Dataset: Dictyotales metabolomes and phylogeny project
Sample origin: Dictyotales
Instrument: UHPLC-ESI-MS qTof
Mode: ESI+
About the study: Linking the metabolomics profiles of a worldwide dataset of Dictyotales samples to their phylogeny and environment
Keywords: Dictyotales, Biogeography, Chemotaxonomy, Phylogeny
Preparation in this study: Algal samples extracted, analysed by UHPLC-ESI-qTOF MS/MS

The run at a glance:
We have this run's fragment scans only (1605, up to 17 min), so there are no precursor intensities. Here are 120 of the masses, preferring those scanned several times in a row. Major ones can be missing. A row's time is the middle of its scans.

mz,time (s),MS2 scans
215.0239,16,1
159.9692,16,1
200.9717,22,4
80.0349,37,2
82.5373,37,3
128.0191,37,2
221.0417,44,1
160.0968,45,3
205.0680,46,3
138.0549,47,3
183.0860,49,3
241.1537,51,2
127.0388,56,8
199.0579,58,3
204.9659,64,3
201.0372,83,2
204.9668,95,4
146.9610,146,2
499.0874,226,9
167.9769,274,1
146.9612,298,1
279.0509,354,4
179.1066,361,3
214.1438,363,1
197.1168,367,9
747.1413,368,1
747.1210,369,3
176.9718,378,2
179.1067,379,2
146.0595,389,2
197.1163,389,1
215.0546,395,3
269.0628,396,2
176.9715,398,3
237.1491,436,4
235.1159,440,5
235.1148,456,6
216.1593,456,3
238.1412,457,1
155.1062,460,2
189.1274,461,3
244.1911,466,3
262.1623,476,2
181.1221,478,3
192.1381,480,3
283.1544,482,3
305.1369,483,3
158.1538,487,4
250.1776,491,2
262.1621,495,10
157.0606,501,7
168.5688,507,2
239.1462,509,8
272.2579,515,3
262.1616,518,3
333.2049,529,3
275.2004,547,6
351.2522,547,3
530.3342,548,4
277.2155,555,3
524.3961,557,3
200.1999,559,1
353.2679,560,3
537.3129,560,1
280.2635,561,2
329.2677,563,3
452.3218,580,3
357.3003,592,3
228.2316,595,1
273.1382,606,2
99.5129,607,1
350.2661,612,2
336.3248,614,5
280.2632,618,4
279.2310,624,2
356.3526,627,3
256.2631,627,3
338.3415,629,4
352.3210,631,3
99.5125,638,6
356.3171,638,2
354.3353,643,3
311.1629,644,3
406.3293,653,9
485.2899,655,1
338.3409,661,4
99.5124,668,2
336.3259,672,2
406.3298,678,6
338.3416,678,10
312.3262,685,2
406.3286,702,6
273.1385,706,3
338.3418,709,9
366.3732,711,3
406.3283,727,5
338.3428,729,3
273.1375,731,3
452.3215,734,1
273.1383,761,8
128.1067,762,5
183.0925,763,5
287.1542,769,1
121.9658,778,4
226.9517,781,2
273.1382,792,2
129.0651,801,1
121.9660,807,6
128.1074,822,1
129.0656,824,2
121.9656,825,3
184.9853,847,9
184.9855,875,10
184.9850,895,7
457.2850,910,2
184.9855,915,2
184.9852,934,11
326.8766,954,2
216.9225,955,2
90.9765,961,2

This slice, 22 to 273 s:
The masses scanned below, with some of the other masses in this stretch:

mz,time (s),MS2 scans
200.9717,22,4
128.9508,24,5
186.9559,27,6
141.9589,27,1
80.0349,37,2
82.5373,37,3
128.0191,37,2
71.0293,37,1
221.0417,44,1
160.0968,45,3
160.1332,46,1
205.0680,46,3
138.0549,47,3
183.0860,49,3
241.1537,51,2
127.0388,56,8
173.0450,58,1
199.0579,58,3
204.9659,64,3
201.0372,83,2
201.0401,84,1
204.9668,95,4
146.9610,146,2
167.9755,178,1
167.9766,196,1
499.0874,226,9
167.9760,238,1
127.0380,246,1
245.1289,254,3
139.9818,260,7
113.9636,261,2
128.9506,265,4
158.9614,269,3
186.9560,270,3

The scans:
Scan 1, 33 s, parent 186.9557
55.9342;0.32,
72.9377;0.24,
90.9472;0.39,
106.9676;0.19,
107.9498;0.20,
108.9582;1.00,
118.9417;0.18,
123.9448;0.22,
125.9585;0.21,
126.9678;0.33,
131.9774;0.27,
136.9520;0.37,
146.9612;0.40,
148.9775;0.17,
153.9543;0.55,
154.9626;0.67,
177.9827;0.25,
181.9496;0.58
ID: Likely inorganic or metal-containing ion. (p = 0.65)

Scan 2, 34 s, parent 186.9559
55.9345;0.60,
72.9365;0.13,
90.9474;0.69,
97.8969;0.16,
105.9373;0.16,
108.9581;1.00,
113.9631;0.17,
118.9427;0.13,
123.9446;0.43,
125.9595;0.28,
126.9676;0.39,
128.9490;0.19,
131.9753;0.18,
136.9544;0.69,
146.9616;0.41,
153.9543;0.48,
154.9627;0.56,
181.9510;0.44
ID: Likely inorganic or metal-containing ion. (p = 0.65)

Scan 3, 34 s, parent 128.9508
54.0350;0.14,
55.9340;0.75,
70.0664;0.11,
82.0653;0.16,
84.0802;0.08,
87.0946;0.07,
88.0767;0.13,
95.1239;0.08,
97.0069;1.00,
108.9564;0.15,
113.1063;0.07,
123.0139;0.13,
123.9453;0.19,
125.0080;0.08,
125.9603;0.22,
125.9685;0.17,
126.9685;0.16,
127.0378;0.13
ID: Unknown.

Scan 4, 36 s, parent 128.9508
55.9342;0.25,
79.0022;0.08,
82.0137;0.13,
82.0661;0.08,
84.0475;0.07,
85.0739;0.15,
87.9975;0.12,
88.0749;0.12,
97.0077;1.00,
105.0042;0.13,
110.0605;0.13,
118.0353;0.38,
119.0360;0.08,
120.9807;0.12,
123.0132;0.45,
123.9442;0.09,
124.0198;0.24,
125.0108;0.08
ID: Ion formula probably C2H3Cl2O2+. A better scan would help confirm this. Some main peaks are unassigned, so the spectrum may be mixed.

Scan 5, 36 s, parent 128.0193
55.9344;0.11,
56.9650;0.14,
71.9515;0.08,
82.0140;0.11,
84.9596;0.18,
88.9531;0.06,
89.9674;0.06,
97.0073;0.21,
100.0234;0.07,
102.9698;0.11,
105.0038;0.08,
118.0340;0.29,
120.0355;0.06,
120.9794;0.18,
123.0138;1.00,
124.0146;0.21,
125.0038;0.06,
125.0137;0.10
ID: Precursor loses CH2O2 to 82.0140.

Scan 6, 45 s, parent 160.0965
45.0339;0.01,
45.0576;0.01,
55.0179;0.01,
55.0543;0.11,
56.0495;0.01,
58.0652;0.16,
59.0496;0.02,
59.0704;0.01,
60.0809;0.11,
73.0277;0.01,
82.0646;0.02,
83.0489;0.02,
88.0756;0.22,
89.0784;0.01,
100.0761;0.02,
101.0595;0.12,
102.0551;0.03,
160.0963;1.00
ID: Ion formula C7H14NO3+; adduct and structure open. (p = 1.00).
Annotated peaks:
45.0339 C2H5O+
55.0179 C3H3O+
55.0543 C4H7+
56.0495 C3H6N+
58.0652 C3H8N+
59.0496 C3H7O+
60.0809 C3H10N+
73.0277 C3H5O2+ (C4H9NO lost)
82.0646 C5H8N+ (C2H6O3 lost)
83.0489 C5H7O+ (C2H7NO2 lost)
88.0756 C4H10NO+ (C3H4O2 lost)
100.0761 C5H10NO+ (C2H4O2 lost)
101.0595 C5H9O2+ (C2H5NO lost)
102.0551 C4H8NO2+ (C3H6O lost)
160.0963 precursor

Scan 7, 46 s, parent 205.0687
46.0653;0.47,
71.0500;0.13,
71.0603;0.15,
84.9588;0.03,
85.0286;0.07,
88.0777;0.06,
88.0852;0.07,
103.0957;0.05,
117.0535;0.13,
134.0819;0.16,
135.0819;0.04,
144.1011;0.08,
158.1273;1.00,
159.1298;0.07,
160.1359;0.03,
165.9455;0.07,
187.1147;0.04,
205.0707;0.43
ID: Ion formula probably C6H14NaO6+. A better scan would help confirm this. Some main peaks are unassigned, so the spectrum may be mixed.

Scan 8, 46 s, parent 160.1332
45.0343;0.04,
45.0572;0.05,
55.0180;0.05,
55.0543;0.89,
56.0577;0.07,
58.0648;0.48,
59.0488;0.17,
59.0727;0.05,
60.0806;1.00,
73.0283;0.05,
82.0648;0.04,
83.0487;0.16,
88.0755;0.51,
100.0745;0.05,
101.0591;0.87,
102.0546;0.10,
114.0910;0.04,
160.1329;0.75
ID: Ion formula C8H18NO2+; adduct and structure open. (p = 1.00).
Annotated peaks:
55.0180 C3H3O+
55.0543 C4H7+
58.0648 C3H8N+
59.0488 C3H7O+
60.0806 C3H10N+
73.0283 C3H5O2+ (C5H13N lost)
83.0487 C5H7O+
88.0755 C4H10NO+ (C4H8O lost)
101.0591 C5H9O2+ (C3H9N lost)
102.0546 C4H8NO2+ (C4H10 lost)
160.1329 precursor

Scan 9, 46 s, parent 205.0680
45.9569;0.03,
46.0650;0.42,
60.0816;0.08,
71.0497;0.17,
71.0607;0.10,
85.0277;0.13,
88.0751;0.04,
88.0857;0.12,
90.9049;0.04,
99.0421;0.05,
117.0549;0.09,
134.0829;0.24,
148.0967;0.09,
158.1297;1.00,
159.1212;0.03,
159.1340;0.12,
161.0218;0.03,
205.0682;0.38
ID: Ion formula probably C6H14NaO6+. A better scan would help confirm this. Some main peaks are unassigned, so the spectrum may be mixed.

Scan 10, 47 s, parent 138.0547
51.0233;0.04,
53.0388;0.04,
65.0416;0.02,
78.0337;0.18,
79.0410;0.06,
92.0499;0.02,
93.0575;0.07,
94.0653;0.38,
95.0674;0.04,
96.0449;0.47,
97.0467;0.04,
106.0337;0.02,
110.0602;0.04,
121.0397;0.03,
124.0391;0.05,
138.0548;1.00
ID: Level 3: C7H7NO2 | [M+H]+ | Homarine or isomer | C[n+]1ccccc1C(=O)[O-]. (Pyridines and derivatives).
Annotated peaks:
53.0388 C4H5+ (C3H3NO2 lost)
78.0337 C5H4N+ (C2H4O2 lost)
93.0575 C6H7N+•
94.0653 C6H8N+ (CO2 lost)
96.0449 C5H6NO+ (C2H2O lost)
110.0602 C6H8NO+ (CO lost)
124.0391 C6H6NO2+ (CH2 lost)
138.0548 precursor

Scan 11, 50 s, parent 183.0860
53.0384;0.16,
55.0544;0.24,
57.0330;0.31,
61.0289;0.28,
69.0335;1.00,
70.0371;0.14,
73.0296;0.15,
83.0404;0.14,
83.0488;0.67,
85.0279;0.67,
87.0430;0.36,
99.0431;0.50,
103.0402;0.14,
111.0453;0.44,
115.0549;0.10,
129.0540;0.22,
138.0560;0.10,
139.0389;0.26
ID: Formula C6H14O6, ion [M+H]+. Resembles Mannitol (OCC(O)C(O)C(O)C(O)CO) but not peak for peak; possibly an isomer. Class: Organic oxygen compounds > Organooxygen compounds.
Annotated peaks:
53.0384 C4H5+
55.0544 C4H7+
57.0330 C3H5O+
61.0289 C2H5O2+
69.0335 C4H5O+
83.0488 C5H7O+
85.0279 C4H5O2+
99.0431 C5H7O2+
129.0540 C6H9O3+ (3 H2O lost)

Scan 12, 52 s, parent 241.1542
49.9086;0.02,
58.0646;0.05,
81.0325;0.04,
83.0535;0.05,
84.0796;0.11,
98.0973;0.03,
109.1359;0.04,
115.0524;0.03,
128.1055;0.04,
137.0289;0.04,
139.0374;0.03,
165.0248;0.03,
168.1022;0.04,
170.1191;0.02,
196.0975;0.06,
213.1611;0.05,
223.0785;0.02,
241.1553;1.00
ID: Ion formula probably C12H21N2O3+.

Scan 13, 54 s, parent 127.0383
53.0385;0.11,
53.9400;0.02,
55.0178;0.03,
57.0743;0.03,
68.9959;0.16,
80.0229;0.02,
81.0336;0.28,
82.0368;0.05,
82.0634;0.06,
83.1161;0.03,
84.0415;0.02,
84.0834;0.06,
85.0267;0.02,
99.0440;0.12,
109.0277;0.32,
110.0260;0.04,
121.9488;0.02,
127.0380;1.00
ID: Ion formula C6H7O3+; adduct and structure open. (p = 0.99).
Annotated peaks:
53.0385 C4H5+ (C2H2O3 lost)
55.0178 C3H3O+ (C3H4O2 lost)
81.0336 C5H5O+ (CH2O2 lost)
99.0440 C5H7O2+ (CO lost)
109.0277 C6H5O2+ (H2O lost)
127.0380 precursor

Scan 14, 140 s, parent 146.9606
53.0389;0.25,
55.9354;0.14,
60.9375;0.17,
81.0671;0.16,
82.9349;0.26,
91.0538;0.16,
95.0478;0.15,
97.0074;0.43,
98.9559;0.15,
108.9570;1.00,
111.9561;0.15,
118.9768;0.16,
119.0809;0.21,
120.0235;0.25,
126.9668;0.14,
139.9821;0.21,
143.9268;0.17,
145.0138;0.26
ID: Ion formula probably C2H5Cl2O3+. Another ion of the same compound would help confirm this. Some main peaks are unassigned, so the spectrum may be mixed.

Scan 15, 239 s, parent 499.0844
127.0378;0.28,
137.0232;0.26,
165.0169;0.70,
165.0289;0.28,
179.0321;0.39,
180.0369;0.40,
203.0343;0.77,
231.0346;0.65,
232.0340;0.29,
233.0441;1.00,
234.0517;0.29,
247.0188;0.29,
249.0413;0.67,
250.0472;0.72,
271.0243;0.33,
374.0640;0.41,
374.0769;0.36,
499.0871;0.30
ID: Ion formula C24H19O12+; adduct and structure open.

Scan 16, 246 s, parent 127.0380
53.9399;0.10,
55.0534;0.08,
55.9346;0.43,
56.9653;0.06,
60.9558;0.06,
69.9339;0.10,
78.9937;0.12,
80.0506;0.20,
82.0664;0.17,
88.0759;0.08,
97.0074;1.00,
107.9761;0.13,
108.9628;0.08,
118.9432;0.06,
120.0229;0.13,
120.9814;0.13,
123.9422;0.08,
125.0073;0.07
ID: Small ions: 55.0534 C4H7+.

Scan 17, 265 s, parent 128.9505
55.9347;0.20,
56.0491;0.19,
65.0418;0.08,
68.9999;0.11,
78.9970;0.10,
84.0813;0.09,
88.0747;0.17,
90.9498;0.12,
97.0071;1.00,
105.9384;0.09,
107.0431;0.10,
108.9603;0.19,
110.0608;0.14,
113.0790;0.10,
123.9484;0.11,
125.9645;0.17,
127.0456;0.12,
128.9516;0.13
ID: Ion formula probably C2H3Cl2O2+. Some main peaks are unassigned, so the spectrum may be mixed.

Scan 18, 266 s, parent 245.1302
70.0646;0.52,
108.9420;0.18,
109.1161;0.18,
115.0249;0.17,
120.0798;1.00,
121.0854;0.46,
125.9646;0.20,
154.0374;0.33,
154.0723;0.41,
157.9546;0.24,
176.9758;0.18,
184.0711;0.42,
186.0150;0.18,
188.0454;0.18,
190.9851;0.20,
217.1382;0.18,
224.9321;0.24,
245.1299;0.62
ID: Small ions: 70.0646 C4H8N+. Commonly read as 70.0646 (proline immonium), though other structures fit.

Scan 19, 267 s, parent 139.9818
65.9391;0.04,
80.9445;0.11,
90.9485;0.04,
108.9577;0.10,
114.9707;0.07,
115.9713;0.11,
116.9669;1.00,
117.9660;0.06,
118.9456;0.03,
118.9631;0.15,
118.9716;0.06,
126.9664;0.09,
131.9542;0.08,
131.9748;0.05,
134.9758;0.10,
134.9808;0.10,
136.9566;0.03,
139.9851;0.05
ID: Likely inorganic or metal-containing ion. (p = 0.80)

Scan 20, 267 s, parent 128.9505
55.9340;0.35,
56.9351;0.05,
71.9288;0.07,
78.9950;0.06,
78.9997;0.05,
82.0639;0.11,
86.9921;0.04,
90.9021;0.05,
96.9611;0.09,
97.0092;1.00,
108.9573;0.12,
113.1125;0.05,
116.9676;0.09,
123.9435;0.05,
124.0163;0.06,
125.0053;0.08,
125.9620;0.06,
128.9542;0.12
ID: Ion formula probably C2H3Cl2O2+. A better scan would help confirm this. Some main peaks are unassigned, so the spectrum may be mixed.

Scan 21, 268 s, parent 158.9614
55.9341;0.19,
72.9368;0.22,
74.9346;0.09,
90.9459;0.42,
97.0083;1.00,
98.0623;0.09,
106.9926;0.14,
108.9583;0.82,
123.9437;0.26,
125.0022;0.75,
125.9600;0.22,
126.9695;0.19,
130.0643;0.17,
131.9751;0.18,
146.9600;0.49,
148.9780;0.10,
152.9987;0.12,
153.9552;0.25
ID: Likely salt cluster ion. (p = 0.80)

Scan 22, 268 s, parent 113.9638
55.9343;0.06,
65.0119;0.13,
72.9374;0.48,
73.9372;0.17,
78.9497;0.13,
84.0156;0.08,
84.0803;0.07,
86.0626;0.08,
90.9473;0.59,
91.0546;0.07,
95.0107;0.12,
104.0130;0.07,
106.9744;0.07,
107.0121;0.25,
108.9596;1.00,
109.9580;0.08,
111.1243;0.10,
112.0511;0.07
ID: Likely inorganic or metal-containing ion. (p = 0.80)

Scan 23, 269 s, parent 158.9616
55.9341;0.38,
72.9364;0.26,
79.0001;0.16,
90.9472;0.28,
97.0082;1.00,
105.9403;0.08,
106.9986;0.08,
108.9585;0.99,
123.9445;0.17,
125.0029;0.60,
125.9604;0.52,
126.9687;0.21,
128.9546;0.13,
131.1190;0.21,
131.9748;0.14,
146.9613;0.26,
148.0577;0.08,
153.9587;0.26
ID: Likely salt cluster ion. (p = 0.80)

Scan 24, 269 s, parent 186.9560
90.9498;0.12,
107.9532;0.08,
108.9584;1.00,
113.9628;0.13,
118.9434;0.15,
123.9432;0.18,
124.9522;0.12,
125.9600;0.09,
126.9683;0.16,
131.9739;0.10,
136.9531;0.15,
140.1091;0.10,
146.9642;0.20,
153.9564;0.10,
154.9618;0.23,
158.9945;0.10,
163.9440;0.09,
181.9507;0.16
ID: Likely inorganic or metal-containing ion. (p = 0.80)

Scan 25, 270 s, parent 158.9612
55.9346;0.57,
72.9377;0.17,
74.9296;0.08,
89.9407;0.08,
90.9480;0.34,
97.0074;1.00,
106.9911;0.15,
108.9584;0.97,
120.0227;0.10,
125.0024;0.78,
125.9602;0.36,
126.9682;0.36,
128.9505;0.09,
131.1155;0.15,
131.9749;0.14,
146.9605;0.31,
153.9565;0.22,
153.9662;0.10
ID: Likely inorganic or metal-containing ion. (p = 0.80)

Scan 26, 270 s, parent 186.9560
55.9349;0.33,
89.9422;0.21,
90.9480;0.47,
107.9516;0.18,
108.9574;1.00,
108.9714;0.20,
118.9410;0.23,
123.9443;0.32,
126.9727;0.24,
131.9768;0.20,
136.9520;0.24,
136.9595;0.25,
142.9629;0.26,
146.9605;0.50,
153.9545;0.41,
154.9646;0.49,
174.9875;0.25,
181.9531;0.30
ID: Likely inorganic or metal-containing ion. (p = 0.80)

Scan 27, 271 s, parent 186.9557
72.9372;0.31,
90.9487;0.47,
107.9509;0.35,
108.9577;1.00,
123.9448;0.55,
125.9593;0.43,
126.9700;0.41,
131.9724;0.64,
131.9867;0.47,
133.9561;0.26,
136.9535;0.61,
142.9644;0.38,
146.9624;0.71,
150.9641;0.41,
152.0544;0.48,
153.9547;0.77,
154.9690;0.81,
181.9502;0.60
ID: Likely inorganic or metal-containing ion. (p = 0.65)

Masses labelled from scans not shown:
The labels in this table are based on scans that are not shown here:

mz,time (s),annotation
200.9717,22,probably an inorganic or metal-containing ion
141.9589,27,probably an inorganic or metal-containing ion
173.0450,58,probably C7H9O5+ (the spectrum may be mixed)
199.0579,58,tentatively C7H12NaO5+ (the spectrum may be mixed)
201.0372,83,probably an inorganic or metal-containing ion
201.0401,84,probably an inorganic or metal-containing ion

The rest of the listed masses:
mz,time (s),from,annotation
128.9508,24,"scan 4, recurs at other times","tentatively C2H3Cl2O2+ (the spectrum may be mixed) (perhaps background, or a peak's tail)"
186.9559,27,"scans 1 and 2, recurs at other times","probably an inorganic or metal-containing ion (perhaps background, or a peak's tail)"
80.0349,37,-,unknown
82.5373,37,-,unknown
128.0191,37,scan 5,unknown
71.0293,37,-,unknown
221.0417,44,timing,probably [M+K]+ of the molecule that gives 183.0860 (tentatively Mannitol or an isomer)
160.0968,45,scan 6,C7H14NO3+
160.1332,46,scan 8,C8H18NO2+
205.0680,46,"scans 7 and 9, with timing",probably [M+Na]+ of the molecule that gives 183.0860 (tentatively Mannitol or an isomer)
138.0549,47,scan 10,"tentatively Homarine or an isomer, C7H7NO2 [M+H]+"
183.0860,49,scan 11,"tentatively Mannitol or an isomer, C6H14O6 [M+H]+"
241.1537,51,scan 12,tentatively C12H21N2O3+
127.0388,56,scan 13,C6H7O3+
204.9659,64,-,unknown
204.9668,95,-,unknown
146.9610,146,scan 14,tentatively C2H5Cl2O3+ (the spectrum may be mixed)
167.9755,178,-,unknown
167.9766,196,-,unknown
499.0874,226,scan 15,probably C24H19O12+
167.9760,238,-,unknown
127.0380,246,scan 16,unknown
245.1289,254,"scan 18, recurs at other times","unknown (perhaps background, or a peak's tail)"
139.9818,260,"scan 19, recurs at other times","probably an inorganic or metal-containing ion (perhaps background, or a peak's tail)"
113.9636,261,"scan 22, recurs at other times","probably an inorganic or metal-containing ion (perhaps background, or a peak's tail)"
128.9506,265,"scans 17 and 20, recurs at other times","tentatively C2H3Cl2O2+ (the spectrum may be mixed) (perhaps background, or a peak's tail)"
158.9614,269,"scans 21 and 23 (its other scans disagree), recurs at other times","probably a salt cluster ion (perhaps background, or a peak's tail)"
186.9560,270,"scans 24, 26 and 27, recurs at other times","probably an inorganic or metal-containing ion (perhaps background, or a peak's tail)"

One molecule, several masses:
- At 49 s, 3 masses probably come from one molecule, tentatively Mannitol or an isomer (C6H14O6): 183.0860 [M+H]+, 205.0680 [M+Na]+ and 221.0417 [M+K]+.